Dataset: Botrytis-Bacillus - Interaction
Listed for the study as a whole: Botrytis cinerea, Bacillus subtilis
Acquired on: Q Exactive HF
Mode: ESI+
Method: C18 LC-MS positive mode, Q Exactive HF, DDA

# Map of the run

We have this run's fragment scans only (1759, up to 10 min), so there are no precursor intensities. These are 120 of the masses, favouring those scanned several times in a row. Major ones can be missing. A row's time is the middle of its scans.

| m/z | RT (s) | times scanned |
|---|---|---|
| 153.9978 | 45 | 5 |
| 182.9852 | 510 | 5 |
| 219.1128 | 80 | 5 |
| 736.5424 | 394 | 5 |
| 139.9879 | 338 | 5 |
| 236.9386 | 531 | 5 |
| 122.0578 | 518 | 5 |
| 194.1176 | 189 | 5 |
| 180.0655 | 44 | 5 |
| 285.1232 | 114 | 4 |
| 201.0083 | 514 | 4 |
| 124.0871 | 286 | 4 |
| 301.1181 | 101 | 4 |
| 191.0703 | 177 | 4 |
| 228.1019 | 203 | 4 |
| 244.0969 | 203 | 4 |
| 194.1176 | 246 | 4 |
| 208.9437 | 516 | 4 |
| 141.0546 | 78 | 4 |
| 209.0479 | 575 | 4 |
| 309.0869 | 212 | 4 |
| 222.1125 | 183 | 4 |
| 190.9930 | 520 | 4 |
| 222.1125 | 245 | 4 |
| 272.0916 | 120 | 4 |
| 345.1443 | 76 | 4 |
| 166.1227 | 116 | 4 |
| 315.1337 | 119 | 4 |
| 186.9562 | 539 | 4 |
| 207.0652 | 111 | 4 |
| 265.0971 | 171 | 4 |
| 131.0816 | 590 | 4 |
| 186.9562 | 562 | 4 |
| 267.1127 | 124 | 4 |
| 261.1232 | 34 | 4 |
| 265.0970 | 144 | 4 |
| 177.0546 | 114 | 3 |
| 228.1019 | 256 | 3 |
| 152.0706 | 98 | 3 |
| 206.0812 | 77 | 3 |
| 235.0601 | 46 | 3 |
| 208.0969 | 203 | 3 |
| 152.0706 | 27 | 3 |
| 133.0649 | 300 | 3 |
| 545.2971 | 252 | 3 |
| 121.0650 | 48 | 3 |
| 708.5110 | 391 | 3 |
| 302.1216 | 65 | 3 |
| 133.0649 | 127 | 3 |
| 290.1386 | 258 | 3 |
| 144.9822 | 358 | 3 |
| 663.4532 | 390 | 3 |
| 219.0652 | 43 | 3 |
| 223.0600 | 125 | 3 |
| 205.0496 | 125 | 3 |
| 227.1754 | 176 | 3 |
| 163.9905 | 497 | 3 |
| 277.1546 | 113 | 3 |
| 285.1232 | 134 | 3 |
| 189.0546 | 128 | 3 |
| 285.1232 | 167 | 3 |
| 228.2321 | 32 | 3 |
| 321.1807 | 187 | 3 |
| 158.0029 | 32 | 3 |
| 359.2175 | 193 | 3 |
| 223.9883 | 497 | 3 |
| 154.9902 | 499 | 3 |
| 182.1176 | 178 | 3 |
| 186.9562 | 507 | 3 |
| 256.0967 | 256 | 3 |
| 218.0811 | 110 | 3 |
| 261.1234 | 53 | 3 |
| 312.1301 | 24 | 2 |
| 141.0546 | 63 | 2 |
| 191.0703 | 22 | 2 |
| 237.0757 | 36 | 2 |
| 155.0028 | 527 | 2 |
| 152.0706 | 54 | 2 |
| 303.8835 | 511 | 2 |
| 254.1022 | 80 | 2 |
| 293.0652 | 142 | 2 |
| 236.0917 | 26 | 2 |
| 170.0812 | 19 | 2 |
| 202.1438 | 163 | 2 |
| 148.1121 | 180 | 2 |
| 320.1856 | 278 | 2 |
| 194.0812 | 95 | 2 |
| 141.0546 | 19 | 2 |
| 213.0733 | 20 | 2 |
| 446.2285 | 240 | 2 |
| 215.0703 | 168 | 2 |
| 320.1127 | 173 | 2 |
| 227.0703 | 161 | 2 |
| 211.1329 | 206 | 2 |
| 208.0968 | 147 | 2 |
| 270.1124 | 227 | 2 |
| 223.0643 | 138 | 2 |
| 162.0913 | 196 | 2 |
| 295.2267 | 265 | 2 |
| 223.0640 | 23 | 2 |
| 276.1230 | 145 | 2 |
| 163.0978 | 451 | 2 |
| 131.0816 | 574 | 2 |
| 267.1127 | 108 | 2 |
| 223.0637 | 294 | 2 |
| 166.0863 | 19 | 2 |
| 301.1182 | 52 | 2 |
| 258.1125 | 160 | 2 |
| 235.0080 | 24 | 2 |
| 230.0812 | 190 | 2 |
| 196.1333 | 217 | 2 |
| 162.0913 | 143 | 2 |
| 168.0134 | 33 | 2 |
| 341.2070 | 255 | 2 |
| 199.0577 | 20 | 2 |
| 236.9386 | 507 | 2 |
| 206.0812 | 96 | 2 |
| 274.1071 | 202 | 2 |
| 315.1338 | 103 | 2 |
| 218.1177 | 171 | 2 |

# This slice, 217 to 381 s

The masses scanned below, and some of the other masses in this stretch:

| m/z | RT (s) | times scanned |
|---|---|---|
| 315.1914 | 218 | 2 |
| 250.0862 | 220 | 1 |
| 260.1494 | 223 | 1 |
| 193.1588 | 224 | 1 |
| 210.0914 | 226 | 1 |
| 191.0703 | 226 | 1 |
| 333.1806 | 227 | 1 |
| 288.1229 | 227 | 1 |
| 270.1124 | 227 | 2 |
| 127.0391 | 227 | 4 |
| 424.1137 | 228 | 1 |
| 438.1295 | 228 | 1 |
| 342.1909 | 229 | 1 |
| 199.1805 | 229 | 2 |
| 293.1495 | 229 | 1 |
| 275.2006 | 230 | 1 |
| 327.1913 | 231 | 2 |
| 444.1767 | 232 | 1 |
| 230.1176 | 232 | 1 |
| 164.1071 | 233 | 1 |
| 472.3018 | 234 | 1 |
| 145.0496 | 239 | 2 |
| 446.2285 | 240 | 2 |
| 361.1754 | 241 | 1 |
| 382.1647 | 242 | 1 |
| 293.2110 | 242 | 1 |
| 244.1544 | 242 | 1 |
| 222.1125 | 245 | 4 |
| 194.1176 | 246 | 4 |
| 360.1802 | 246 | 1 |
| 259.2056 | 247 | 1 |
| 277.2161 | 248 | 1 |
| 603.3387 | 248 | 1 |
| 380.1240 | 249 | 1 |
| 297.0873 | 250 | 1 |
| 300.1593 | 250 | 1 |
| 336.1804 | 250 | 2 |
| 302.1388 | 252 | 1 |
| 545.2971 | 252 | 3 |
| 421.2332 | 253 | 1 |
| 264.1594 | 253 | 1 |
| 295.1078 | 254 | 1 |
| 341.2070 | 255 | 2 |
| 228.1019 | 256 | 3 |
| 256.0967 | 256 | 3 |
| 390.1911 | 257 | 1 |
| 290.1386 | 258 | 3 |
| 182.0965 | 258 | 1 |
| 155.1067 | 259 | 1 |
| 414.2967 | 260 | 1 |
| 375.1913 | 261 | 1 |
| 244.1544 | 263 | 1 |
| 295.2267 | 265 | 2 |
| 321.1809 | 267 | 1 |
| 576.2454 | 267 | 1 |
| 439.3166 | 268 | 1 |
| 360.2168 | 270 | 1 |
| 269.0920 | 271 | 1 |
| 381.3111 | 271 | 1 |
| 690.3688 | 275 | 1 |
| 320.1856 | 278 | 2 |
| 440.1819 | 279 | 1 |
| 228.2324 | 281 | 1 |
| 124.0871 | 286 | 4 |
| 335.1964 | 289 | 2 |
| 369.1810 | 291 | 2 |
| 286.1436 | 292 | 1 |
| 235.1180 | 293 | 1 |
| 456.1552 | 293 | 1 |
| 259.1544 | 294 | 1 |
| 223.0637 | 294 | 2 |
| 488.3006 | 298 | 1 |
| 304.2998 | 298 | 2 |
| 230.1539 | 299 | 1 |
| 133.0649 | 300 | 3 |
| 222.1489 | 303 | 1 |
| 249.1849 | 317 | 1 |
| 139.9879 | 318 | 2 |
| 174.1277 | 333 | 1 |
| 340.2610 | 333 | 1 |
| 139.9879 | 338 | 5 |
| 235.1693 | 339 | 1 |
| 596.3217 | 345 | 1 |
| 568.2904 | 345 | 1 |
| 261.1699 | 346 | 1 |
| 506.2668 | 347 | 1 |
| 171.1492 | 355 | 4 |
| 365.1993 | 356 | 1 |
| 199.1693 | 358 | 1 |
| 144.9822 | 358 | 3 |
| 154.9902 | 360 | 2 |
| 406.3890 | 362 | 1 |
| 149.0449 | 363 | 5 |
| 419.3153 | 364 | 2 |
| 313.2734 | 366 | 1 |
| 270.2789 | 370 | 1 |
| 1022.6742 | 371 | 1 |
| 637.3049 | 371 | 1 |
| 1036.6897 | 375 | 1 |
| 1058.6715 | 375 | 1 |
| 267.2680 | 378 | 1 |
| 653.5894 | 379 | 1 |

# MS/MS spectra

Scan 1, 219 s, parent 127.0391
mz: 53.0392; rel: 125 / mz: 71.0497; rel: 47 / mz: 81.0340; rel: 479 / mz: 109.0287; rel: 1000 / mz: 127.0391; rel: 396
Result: Ion formula C6H7O3+; adduct and structure open. May be an in-source fragment.
Assigned peaks:
  127.0391: C6H7O3+ (precursor)
  109.0287: C6H5O2+
  81.0340: C5H5O+
  71.0497: C4H7O+
  53.0392: C4H5+

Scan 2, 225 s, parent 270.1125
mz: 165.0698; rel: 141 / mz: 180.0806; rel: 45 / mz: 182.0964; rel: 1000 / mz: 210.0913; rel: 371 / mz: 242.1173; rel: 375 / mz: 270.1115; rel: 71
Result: C16H16NO3+; most likely C16H15NO3 as [M+H]+. No structure assigned.
Assigned peaks:
  270.1115: C16H16NO3+ (precursor)
  242.1173: C15H16NO2+
  210.0913: C14H12NO+
  182.0964: C13H12N+
  180.0806: C13H10N+
  165.0698: C13H9+

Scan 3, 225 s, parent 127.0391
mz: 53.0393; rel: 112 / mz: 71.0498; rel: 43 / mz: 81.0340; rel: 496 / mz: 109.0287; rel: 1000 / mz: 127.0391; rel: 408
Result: Ion formula C6H7O3+; adduct and structure open.
Assigned peaks:
  127.0391: C6H7O3+ (precursor)
  109.0287: C6H5O2+
  81.0340: C5H5O+
  71.0498: C4H7O+
  53.0393: C4H5+

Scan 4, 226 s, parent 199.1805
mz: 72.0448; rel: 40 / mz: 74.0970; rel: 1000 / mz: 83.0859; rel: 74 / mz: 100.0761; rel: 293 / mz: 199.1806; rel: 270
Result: C11H23N2O+; most likely C11H22N2O as [M+H]+. No structure assigned.
Assigned peaks:
  199.1806: C11H23N2O+ (precursor)
  100.0761: C5H10NO+
  83.0859: C6H11+
  74.0970: C4H12N+
  72.0448: C3H6NO+
Chance of each structure for C11H22N2O [M+H]+:
  20% 3-cyclohexyl-1,1-diethylurea, CCN(CC)C(=O)NC1CCCCC1
  80% other

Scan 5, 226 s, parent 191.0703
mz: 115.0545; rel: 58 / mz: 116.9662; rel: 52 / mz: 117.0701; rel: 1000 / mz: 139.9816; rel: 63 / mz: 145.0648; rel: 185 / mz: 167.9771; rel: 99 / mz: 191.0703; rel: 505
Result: Ion formula C11H11O3+; adduct and structure open.
Assigned peaks:
  191.0703: C11H11O3+ (precursor)
  145.0648: C10H9O+
  117.0701: C9H9+
  115.0545: C9H7+

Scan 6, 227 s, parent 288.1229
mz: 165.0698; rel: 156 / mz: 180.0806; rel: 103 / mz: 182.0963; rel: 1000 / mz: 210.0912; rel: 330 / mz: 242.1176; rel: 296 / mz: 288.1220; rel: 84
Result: Ion formula C16H18NO4+; adduct and structure open.
Assigned peaks:
  288.1220: C16H18NO4+ (precursor)
  242.1176: C15H16NO2+
  210.0912: C14H12NO+
  182.0963: C13H12N+
  180.0806: C13H10N+
  165.0698: C13H9+

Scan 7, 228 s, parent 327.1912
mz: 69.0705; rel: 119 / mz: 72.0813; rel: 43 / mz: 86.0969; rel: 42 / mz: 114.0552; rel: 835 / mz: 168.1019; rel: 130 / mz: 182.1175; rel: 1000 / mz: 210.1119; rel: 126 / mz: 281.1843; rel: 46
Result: C16H27N2O5+; most likely C16H26N2O5 as [M+H]+. No structure assigned.
Assigned peaks:
  210.1119: C11H16NO3+
  182.1175: C10H16NO2+
  168.1019: C9H14NO2+
  114.0552: C5H8NO2+
  86.0969: C5H12N+
  72.0813: C4H10N+
  69.0705: C5H9+

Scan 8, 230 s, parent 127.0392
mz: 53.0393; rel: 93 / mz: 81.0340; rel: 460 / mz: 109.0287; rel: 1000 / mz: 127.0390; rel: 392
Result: Ion formula C6H7O3+; adduct and structure open.
Assigned peaks:
  127.0390: C6H7O3+ (precursor)
  109.0287: C6H5O2+
  81.0340: C5H5O+
  53.0393: C4H5+

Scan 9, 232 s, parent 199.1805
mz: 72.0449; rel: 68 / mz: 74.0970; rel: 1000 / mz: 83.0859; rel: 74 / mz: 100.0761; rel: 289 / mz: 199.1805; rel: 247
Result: C11H23N2O+; most likely C11H22N2O as [M+H]+. No structure assigned. Likely class: Organic carbonic acids and derivatives.
Assigned peaks:
  199.1805: C11H23N2O+ (precursor)
  100.0761: C5H10NO+
  83.0859: C6H11+
  74.0970: C4H12N+
  72.0449: C3H6NO+
Chance of each structure for C11H22N2O [M+H]+:
  20% 3-cyclohexyl-1,1-diethylurea, CCN(CC)C(=O)NC1CCCCC1
  80% other

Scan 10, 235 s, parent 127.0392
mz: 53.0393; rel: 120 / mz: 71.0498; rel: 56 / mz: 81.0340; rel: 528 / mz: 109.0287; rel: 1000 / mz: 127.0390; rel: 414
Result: Ion formula C6H7O3+; adduct and structure open.
Assigned peaks:
  127.0390: C6H7O3+ (precursor)
  109.0287: C6H5O2+
  81.0340: C5H5O+
  71.0498: C4H7O+
  53.0393: C4H5+

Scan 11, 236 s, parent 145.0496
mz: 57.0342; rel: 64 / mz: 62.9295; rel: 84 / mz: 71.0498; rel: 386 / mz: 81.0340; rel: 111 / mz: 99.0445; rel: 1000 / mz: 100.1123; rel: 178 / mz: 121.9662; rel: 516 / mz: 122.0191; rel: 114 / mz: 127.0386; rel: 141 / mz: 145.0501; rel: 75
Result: Ion formula C6H9O4+; adduct and structure open. May be an in-source fragment.
Assigned peaks:
  145.0501: C6H9O4+ (precursor)
  127.0386: C6H7O3+
  99.0445: C5H7O2+
  81.0340: C5H5O+
  71.0498: C4H7O+
  57.0342: C3H5O+

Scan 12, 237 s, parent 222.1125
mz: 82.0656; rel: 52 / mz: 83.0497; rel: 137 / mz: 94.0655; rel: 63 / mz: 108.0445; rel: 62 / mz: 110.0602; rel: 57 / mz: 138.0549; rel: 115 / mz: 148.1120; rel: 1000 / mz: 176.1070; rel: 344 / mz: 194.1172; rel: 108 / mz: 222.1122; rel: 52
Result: C12H16NO3+; most likely C12H15NO3 as [M+H]+. No structure assigned.
Assigned peaks:
  222.1122: C12H16NO3+ (precursor)
  194.1172: C11H16NO2+
  176.1070: C11H14NO+
  148.1120: C10H14N+
  138.0549: C7H8NO2+
  110.0602: C6H8NO+
  108.0445: C6H6NO+
  94.0655: C6H8N+
  83.0497: C5H7O+
  82.0656: C5H8N+
Chance of each structure for C12H15NO3 [M+H]+:
  21% CCC(C)C1C(=O)OCc2ccc(C=O)n21
  12% CC(C)CC1C(=O)OCc2ccc(C=O)n21
  3% Cc1ccc(C=O)n1C1C(=O)OC(C)C1C (in silico)
  64% other

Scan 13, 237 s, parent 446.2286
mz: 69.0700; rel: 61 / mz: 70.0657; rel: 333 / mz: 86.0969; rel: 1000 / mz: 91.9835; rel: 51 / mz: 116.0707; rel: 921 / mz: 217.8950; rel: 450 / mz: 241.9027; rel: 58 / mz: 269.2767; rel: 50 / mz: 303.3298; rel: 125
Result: C23H32N3O6+; most likely C23H31N3O6 as [M+H]+. No structure assigned.
Assigned peaks:
  116.0707: C5H10NO2+
  86.0969: C5H12N+
  70.0657: C4H8N+
  69.0700: C5H9+

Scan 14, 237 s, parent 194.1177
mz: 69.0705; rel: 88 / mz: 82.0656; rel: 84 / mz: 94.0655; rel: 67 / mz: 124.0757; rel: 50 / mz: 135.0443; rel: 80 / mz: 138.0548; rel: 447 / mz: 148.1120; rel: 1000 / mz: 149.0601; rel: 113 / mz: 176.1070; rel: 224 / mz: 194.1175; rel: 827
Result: C11H16NO2+; most likely C11H15NO2 as [M+H]+. No structure assigned.
Assigned peaks:
  194.1175: C11H16NO2+ (precursor)
  176.1070: C11H14NO+
  149.0601: C9H9O2+
  148.1120: C10H14N+
  138.0548: C7H8NO2+
  135.0443: C8H7O2+
  124.0757: C7H10NO+
  94.0655: C6H8N+
  82.0656: C5H8N+
  69.0705: C5H9+

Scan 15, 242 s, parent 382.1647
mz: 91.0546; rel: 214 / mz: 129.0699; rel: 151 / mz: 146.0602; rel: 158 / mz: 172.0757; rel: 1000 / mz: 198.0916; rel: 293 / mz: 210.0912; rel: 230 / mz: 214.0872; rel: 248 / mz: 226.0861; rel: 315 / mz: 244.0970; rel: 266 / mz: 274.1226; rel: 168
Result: Ion formula C22H24NO5+; adduct and structure open.
Assigned peaks:
  274.1226: C19H16NO+
  244.0970: C14H14NO3+
  226.0861: C14H12NO2+
  214.0872: C13H12NO2+
  210.0912: C14H12NO+
  198.0916: C13H12NO+
  172.0757: C11H10NO+
  146.0602: C9H8NO+
  129.0699: C10H9+
  91.0546: C7H7+

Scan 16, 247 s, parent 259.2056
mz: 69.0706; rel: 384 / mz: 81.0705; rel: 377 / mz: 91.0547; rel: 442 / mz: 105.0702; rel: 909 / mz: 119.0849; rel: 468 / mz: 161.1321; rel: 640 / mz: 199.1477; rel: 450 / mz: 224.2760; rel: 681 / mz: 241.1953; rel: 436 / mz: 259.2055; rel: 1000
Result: Ion formula C18H27O+; adduct and structure open.
Assigned peaks:
  259.2055: C18H27O+ (precursor)
  241.1953: C18H25+
  199.1477: C15H19+
  161.1321: C12H17+
  119.0849: C9H11+
  105.0702: C8H9+
  91.0547: C7H7+
  81.0705: C6H9+
  69.0706: C5H9+
Chance of each structure for C18H28O2 [M+H-H2O]+:
  38% 7-(4-pentylphenyl)heptanoic acid, CCCCCc1ccc(CCCCCCC(=O)O)cc1
  62% other

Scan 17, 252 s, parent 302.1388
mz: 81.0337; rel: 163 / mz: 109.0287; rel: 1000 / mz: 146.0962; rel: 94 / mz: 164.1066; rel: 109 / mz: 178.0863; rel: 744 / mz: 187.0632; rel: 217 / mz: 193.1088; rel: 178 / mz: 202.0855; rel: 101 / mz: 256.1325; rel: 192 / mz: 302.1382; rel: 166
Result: C17H20NO4+; most likely C17H19NO4 as [M+H]+. No structure assigned.
Assigned peaks:
  302.1382: C17H20NO4+ (precursor)
  187.0632: C11H9NO2+•
  178.0863: C10H12NO2+
  164.1066: C10H14NO+
  146.0962: C10H12N+
  109.0287: C6H5O2+
  81.0337: C5H5O+

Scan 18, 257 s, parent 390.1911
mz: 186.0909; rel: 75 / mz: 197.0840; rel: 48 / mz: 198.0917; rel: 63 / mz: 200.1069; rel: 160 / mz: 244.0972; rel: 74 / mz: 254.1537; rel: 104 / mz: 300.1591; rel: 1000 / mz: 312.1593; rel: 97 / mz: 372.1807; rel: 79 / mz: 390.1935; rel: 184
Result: C21H28NO6+; most likely C21H27NO6 as [M+H]+. No structure assigned.
Assigned peaks:
  390.1935: C21H28NO6+ (precursor)
  372.1807: C21H26NO5+
  312.1593: C19H22NO3+
  300.1591: C18H22NO3+
  254.1537: C17H20NO+
  244.0972: C14H14NO3+
  200.1069: C13H14NO+
  198.0917: C13H12NO+
  186.0909: C12H12NO+

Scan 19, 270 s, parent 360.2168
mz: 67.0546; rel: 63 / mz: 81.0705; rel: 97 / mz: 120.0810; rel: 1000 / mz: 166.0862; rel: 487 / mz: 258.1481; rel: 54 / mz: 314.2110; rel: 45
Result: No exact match. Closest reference: FA 10:1 amide of phenylalanine ([M+H]+ 318.2064), shifted by +42.0106 (+C2H2O). Formula C21H29NO4, [M+H]+.
Assigned peaks:
  314.2110: C20H28NO2+
  166.0862: C9H12NO2+
  120.0810: C8H10N+
  81.0705: C6H9+
  67.0546: C5H7+

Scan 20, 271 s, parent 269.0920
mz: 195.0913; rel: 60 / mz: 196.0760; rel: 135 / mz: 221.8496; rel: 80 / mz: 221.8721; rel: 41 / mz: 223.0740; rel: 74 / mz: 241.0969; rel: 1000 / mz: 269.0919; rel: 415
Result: C15H13N2O3+; most likely C15H12N2O3 as [M+H]+. No structure assigned. Likely class: Harmala alkaloids.
Assigned peaks:
  269.0919: C15H13N2O3+ (precursor)
  241.0969: C14H13N2O2+
  196.0760: C13H10NO+
  195.0913: C13H11N2+
Chance of each structure for C15H12N2O3 [M+H]+:
  14% CCC(=O)c1nc(C(=O)O)cc2c1[nH]c1ccccc12 (in silico)
  11% 1-acetyl-4-methyl-9H-pyrido[3,4-b]indole-3-carboxylic acid, CC(=O)c1nc(C(=O)O)c(C)c2c1[nH]c1ccccc12
  5% CC(=O)c1nc(C(=O)O)cc2c3ccccc3n(C)c12 (in silico)
  70% other

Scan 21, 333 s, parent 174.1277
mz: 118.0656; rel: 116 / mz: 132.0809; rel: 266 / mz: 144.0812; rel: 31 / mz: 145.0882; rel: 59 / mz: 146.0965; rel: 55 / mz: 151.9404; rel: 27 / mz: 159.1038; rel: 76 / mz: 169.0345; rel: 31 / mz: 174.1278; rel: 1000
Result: [M+H]+ of C12H15N; best candidate, uncertain: 2,2,4-Trimethyl-1,2-dihydroquinoline, CC1=CC(C)(C)Nc2ccccc21. Likely class: Quinolines and derivatives.
Assigned peaks:
  174.1278: C12H16N+ (precursor)
  159.1038: C11H13N+•
  146.0965: C10H12N+
  145.0882: C10H11N+•
  144.0812: C10H10N+
  132.0809: C9H10N+
  118.0656: C8H8N+
Chance of each structure for C12H15N [M+H]+:
  65% 2,2,4-Trimethyl-1,2-dihydroquinoline, CC1=CC(C)(C)Nc2ccccc21
  35% other

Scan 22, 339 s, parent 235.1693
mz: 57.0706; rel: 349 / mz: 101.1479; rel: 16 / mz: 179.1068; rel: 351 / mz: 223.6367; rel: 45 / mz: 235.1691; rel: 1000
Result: Likely 3,5-Ditert-butyl-4-hydroxybenzaldehyde, CC(C)(C)c1cc(C=O)cc(C(C)(C)C)c1O (C15H22O2, [M+H]+).
Assigned peaks:
  235.1691: C15H23O2+ (precursor)
  179.1068: C11H15O2+ from *c1cc(C=O)cc(C(C)(C)C)c1O
  57.0706: C4H9+ from *C(C)(C)C
Chance of each structure for C15H22O2 [M+H]+:
  88% 3,5-Ditert-butyl-4-hydroxybenzaldehyde, CC(C)(C)c1cc(C=O)cc(C(C)(C)C)c1O
  6% 3,5-Di-tert-butylsalicylaldehyde, CC(C)(C)c1cc(C=O)c(O)c(C(C)(C)C)c1
  6% other

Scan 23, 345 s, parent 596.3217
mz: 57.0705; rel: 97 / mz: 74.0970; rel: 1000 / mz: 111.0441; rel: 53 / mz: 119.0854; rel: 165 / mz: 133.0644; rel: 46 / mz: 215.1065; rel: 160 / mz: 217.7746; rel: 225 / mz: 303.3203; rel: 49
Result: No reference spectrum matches. Tentative formulas, best first: C34H46NO8+, score 0.54. If right, neutral C34H45NO8, [M+H]+. Under C34H46NO8+: peaks explained: 215.1065 C14H15O2+, 133.0644 C9H9O+, 119.0854 C9H11+, 111.0441 C6H7O2+, 74.0970 C4H12N+, 57.0705 C4H9+.

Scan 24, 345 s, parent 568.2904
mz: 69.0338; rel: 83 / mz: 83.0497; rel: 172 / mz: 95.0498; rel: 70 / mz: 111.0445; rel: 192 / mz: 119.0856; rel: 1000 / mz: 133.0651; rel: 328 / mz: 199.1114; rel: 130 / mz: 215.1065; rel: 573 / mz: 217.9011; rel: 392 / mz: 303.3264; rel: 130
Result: Ion formula probably C32H42NO8+.
Assigned peaks:
  215.1065: C14H15O2+
  199.1114: C14H15O+
  133.0651: C9H9O+
  119.0856: C9H11+
  111.0445: C6H7O2+
  95.0498: C6H7O+
  83.0497: C5H7O+
  69.0338: C4H5O+

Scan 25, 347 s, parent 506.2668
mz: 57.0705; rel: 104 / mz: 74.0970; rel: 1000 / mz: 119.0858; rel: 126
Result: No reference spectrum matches. Tentative formulas, best first: C27H41NO6P+, score 0.54. If right, neutral C27H40NO6P, [M+H]+. Under C27H41NO6P+: fragment formulas: 119.0858 C9H11+, 74.0970 C4H12N+, 57.0705 C4H9+.

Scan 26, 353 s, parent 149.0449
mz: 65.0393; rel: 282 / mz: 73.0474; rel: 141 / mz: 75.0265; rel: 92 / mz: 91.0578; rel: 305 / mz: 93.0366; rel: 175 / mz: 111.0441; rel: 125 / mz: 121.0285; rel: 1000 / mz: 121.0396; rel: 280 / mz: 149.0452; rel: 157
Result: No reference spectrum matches. Formula: undetermined. Low-mass fragments fit 121.0396 C6H5N2O+, 111.0441 C6H7O2+.

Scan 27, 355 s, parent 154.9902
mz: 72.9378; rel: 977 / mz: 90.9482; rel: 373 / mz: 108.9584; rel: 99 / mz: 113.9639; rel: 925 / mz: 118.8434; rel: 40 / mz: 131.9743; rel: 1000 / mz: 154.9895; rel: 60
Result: Reads as inorganic or metal-containing ion.

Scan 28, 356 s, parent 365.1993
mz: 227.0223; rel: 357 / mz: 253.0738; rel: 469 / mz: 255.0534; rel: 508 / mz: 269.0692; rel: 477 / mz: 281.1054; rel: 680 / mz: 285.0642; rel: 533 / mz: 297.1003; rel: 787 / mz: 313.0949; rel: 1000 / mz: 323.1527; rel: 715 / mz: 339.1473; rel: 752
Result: Likely iron adduct ion: FeC16H37O5+.

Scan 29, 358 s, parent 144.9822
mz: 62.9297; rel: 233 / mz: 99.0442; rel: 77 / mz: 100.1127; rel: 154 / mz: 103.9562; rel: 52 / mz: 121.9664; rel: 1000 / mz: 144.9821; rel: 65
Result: Reads as inorganic or metal-containing ion.

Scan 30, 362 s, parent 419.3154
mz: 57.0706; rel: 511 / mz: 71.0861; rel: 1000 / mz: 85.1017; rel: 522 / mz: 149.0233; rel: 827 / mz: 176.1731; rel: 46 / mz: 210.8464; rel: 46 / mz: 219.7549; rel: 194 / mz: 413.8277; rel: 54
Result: C26H43O4+; most likely C26H42O4 as [M+H]+. No structure assigned. Likely class: Benzene and substituted derivatives.
Assigned peaks:
  149.0233: C8H5O3+
  85.1017: C6H13+
  71.0861: C5H11+
  57.0706: C4H9+

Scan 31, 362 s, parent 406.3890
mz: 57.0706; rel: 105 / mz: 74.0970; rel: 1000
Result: Ion formula probably C23H52NO4+.
Assigned peaks:
  74.0970: C4H12N+
  57.0706: C4H9+

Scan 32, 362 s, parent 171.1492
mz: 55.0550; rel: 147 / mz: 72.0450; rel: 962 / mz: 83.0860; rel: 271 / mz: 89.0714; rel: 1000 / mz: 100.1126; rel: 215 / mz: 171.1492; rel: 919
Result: C9H19N2O+; most likely C9H18N2O as [M+H]+. No structure assigned.
Assigned peaks:
  171.1492: C9H19N2O+ (precursor)
  100.1126: C6H14N+
  89.0714: C3H9N2O+
  83.0860: C6H11+
  72.0450: C3H6NO+
  55.0550: C4H7+
Chance of each structure for C9H18N2O [M+H]+:
  28% 3-Cyclohexyl-1,1-dimethylurea, CN(C)C(=O)NC1CCCCC1
  72% other

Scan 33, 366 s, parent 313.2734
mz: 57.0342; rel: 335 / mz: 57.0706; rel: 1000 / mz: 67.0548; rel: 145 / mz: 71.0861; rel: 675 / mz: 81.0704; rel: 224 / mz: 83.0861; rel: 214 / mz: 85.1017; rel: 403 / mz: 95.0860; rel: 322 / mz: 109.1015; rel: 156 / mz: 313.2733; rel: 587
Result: Probably MG 16:0, C19H38O4, as [M+H-H2O]+.
Assigned peaks:
  313.2733: C19H37O3+ (precursor)
  109.1015: C8H13+
  95.0860: C7H11+
  85.1017: C6H13+
  83.0861: C6H11+
  81.0704: C6H9+
  71.0861: C5H11+
  67.0548: C5H7+
  57.0706: C4H9+
  57.0342: C3H5O+

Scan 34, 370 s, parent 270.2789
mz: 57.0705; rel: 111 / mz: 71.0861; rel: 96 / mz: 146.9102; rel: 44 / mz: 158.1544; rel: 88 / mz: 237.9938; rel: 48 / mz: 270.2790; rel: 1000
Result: C17H36NO+; most likely C17H35NO as [M+H]+. No structure assigned.
Assigned peaks:
  270.2790: C17H36NO+ (precursor)
  158.1544: C9H20NO+
  71.0861: C5H11+
  57.0705: C4H9+
Chance of each structure for C17H35NO [M+H]+:
  12% 3-tetradecyl-1,3-oxazolidine, CCCCCCCCCCCCCCN1CCOC1
  88% other

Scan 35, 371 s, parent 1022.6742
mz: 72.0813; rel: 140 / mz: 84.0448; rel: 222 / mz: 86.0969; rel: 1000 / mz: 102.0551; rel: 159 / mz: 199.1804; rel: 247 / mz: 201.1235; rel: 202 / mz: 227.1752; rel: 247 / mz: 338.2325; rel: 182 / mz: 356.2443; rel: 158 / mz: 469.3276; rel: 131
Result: C52H92N7O13+; most likely C52H91N7O13 as [M+H]+. No structure assigned. Likely class: Peptidomimetics.
Assigned peaks:
  469.3276: C25H45N2O6+
  338.2325: C19H32NO4+
  227.1752: C12H23N2O2+
  201.1235: C9H17N2O3+
  199.1804: C11H23N2O+
  102.0551: C4H8NO2+
  86.0969: C5H12N+
  84.0448: C4H6NO+
  72.0813: C4H10N+

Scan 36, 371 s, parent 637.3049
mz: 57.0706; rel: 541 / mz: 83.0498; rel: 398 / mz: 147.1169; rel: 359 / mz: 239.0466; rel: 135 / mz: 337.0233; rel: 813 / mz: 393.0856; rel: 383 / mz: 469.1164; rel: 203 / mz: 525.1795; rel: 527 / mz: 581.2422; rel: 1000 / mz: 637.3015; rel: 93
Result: [M+H]+ of C33H50O8P2; best candidate, uncertain: CC(C)(C)c1ccc(OP2(=O)OCC3(CO2)COP(=O)(Oc2ccc(C(C)(C)C)cc2C(C)(C)C)OC3)c(C(C)(C)C)c1. Likely class: Organic phosphoric acids and derivatives.
Assigned peaks:
  637.3015: C33H51O8P2+ (precursor)
  581.2422: C29H43O8P2+
  525.1795: C25H35O8P2+
  337.0233: C11H15O8P2+
  239.0466: C11H12O4P+
  147.1169: C11H15+
  83.0498: C5H7O+
  57.0706: C4H9+
Chance of each structure for C33H50O8P2 [M+H]+:
  64% CC(C)(C)c1ccc(OP2(=O)OCC3(CO2)COP(=O)(Oc2ccc(C(C)(C)C)cc2C(C)(C)C)OC3)c(C(C)(C)C)c1
  36% other

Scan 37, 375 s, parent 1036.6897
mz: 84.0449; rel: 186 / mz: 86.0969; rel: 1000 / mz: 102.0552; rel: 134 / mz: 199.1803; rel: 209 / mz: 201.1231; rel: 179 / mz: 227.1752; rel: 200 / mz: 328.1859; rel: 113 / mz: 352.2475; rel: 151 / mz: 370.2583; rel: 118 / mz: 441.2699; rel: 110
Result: C53H94N7O13+; most likely C53H93N7O13 as [M+H]+. No structure assigned. Likely class: Peptidomimetics.
Assigned peaks:
  441.2699: C20H41O10+
  352.2475: C18H32N4O3+•
  328.1859: C13H24N6O4+•
  227.1752: C12H23N2O2+
  201.1231: C9H17N2O3+
  199.1803: C11H23N2O+
  102.0552: C4H8NO2+
  86.0969: C5H12N+
  84.0449: C4H6NO+

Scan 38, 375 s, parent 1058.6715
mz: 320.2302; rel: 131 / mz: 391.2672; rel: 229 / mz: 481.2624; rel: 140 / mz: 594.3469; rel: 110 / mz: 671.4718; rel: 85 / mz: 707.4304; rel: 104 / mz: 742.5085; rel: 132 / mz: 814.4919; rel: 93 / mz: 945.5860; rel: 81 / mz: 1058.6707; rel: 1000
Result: Comes out with scan 37, and the two masses fit one molecule, C53H93N7O13, as [M+H]+ there and [M+Na]+ here. So this ion is probably C53H93N7NaO13+.
Assigned peaks:
  1058.6707: C53H93N7NaO13+ (precursor)
  391.2672: C16H35N6O5+
  320.2302: C13H30N5O4+

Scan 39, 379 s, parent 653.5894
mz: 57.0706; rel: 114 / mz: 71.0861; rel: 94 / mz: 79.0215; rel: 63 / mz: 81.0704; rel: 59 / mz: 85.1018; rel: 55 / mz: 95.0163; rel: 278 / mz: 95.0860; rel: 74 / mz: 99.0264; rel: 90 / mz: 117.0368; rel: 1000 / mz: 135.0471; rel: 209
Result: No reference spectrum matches. Tentative formulas, best first: C41H81O3S+, score 0.15. Low-mass fragments fit 95.0860 C7H11+, 81.0704 C6H9+, 71.0861 C5H11+.

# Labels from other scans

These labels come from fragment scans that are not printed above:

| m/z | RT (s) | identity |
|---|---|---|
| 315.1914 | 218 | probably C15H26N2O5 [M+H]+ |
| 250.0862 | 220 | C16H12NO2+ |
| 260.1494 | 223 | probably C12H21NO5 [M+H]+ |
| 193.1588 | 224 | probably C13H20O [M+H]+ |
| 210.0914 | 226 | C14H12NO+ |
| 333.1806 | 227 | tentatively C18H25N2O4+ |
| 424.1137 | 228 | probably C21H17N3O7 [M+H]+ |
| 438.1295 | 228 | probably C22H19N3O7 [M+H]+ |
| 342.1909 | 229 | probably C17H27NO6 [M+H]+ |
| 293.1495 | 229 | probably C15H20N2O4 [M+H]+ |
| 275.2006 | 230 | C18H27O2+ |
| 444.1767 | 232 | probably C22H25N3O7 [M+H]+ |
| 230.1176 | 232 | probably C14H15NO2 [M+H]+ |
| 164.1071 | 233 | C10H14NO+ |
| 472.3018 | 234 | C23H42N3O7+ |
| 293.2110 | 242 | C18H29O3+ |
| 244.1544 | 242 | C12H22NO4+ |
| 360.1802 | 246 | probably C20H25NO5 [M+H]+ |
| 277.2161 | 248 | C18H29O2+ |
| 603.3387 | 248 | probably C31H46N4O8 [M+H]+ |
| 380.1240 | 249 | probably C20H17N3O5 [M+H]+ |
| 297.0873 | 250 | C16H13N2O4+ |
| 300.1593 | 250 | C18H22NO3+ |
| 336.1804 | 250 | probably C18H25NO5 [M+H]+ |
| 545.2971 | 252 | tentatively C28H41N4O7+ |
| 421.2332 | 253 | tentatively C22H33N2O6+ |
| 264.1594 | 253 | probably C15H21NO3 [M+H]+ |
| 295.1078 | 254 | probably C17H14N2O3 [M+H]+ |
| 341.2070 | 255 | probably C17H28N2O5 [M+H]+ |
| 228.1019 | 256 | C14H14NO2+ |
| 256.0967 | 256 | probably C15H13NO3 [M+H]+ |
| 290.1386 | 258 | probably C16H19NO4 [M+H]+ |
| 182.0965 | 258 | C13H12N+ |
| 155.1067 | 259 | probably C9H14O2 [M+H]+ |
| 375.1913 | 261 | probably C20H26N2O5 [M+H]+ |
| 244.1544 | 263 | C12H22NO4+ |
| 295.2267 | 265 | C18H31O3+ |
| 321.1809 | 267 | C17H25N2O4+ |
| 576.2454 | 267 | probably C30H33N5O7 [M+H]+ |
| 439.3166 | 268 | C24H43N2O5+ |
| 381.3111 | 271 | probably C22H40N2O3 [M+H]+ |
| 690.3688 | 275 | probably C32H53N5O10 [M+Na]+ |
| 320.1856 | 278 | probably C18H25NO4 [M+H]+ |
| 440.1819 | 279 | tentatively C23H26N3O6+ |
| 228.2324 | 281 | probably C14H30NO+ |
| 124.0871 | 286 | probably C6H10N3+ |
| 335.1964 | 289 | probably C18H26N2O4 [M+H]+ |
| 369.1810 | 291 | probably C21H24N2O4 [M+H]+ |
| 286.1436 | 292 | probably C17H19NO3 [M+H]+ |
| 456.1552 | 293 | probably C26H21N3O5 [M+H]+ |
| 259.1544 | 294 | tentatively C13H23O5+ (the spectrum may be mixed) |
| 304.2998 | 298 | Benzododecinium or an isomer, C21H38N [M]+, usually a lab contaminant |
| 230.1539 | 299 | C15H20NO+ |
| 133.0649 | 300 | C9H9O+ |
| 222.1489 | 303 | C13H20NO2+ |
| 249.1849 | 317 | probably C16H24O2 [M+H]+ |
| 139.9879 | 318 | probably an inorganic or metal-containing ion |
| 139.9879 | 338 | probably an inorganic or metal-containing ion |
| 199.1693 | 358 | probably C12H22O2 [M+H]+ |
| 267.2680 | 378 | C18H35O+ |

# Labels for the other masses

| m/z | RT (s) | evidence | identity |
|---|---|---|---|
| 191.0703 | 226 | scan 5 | C11H11O3+ |
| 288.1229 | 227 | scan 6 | C16H18NO4+ |
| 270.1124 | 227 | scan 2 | probably C16H15NO3 [M+H]+ |
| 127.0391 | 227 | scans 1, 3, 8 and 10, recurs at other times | C6H7O3+ (perhaps background, or a peak's tail) |
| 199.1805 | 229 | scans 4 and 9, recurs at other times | probably C11H22N2O [M+H]+ (perhaps background, or a peak's tail) |
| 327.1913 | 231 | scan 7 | probably C16H26N2O5 [M+H]+ |
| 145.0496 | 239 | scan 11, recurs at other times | C6H9O4+ (perhaps background, or a peak's tail) |
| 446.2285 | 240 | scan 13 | probably C23H31N3O6 [M+H]+ |
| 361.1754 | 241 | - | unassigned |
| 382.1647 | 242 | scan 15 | C22H24NO5+ |
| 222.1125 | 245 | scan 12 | probably C12H15NO3 [M+H]+ |
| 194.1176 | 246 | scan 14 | probably C11H15NO2 [M+H]+ |
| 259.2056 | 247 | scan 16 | C18H27O+ |
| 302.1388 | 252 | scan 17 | probably C17H19NO4 [M+H]+ |
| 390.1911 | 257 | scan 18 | probably C21H27NO6 [M+H]+ |
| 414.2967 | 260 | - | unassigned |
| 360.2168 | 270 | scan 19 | probably C21H29NO4 [M+H]+ |
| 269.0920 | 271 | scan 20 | probably C15H12N2O3 [M+H]+ |
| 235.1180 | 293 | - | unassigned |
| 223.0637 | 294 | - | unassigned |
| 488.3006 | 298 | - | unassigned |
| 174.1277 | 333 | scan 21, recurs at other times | tentatively 2,2,4-Trimethyl-1,2-dihydroquinoline, C12H15N [M+H]+, usually a lab contaminant (perhaps background, or a peak's tail) |
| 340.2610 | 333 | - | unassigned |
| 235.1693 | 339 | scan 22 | likely 3,5-Ditert-butyl-4-hydroxybenzaldehyde, C15H22O2 [M+H]+, usually a lab contaminant |
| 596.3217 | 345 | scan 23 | unassigned |
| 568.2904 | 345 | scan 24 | tentatively C32H42NO8+ |
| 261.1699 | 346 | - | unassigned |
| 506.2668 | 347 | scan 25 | unassigned |
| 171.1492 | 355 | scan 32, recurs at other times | probably C9H18N2O [M+H]+ (perhaps background, or a peak's tail) |
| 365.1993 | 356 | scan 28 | probably an iron adduct ion |
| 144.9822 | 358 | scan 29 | probably an inorganic or metal-containing ion |
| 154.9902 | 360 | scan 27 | probably an inorganic or metal-containing ion |
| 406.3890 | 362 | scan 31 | tentatively C23H52NO4+ |
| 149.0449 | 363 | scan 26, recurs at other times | unassigned (perhaps background, or a peak's tail) |
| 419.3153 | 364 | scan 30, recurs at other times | probably C26H42O4 [M+H]+ (perhaps background, or a peak's tail) |
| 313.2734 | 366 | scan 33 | likely MG 16:0, C19H38O4 [M+H-H2O]+ |
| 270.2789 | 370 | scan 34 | probably C17H35NO [M+H]+ |
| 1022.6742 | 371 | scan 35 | probably C52H91N7O13 [M+H]+ |
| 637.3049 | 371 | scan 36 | tentatively CC(C)(C)c1ccc(OP2(=O)OCC3(CO2)COP(=O)(Oc2ccc(C(C)(C)C)cc2C(C)(C)C)OC3)c(C(C)(C)C)c1, C33H50O8P2 [M+H]+, usually a lab contaminant |
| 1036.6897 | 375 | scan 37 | probably C53H93N7O13 [M+H]+ |
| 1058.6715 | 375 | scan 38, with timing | probably [M+Na]+ of the molecule that gives 1036.6897 (C53H93N7O13) |
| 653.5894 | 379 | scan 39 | unassigned |

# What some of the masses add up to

- At 375 s, 2 masses probably come from one molecule, C53H93N7O13: 1036.6897 [M+H]+ and 1058.6715 [M+Na]+.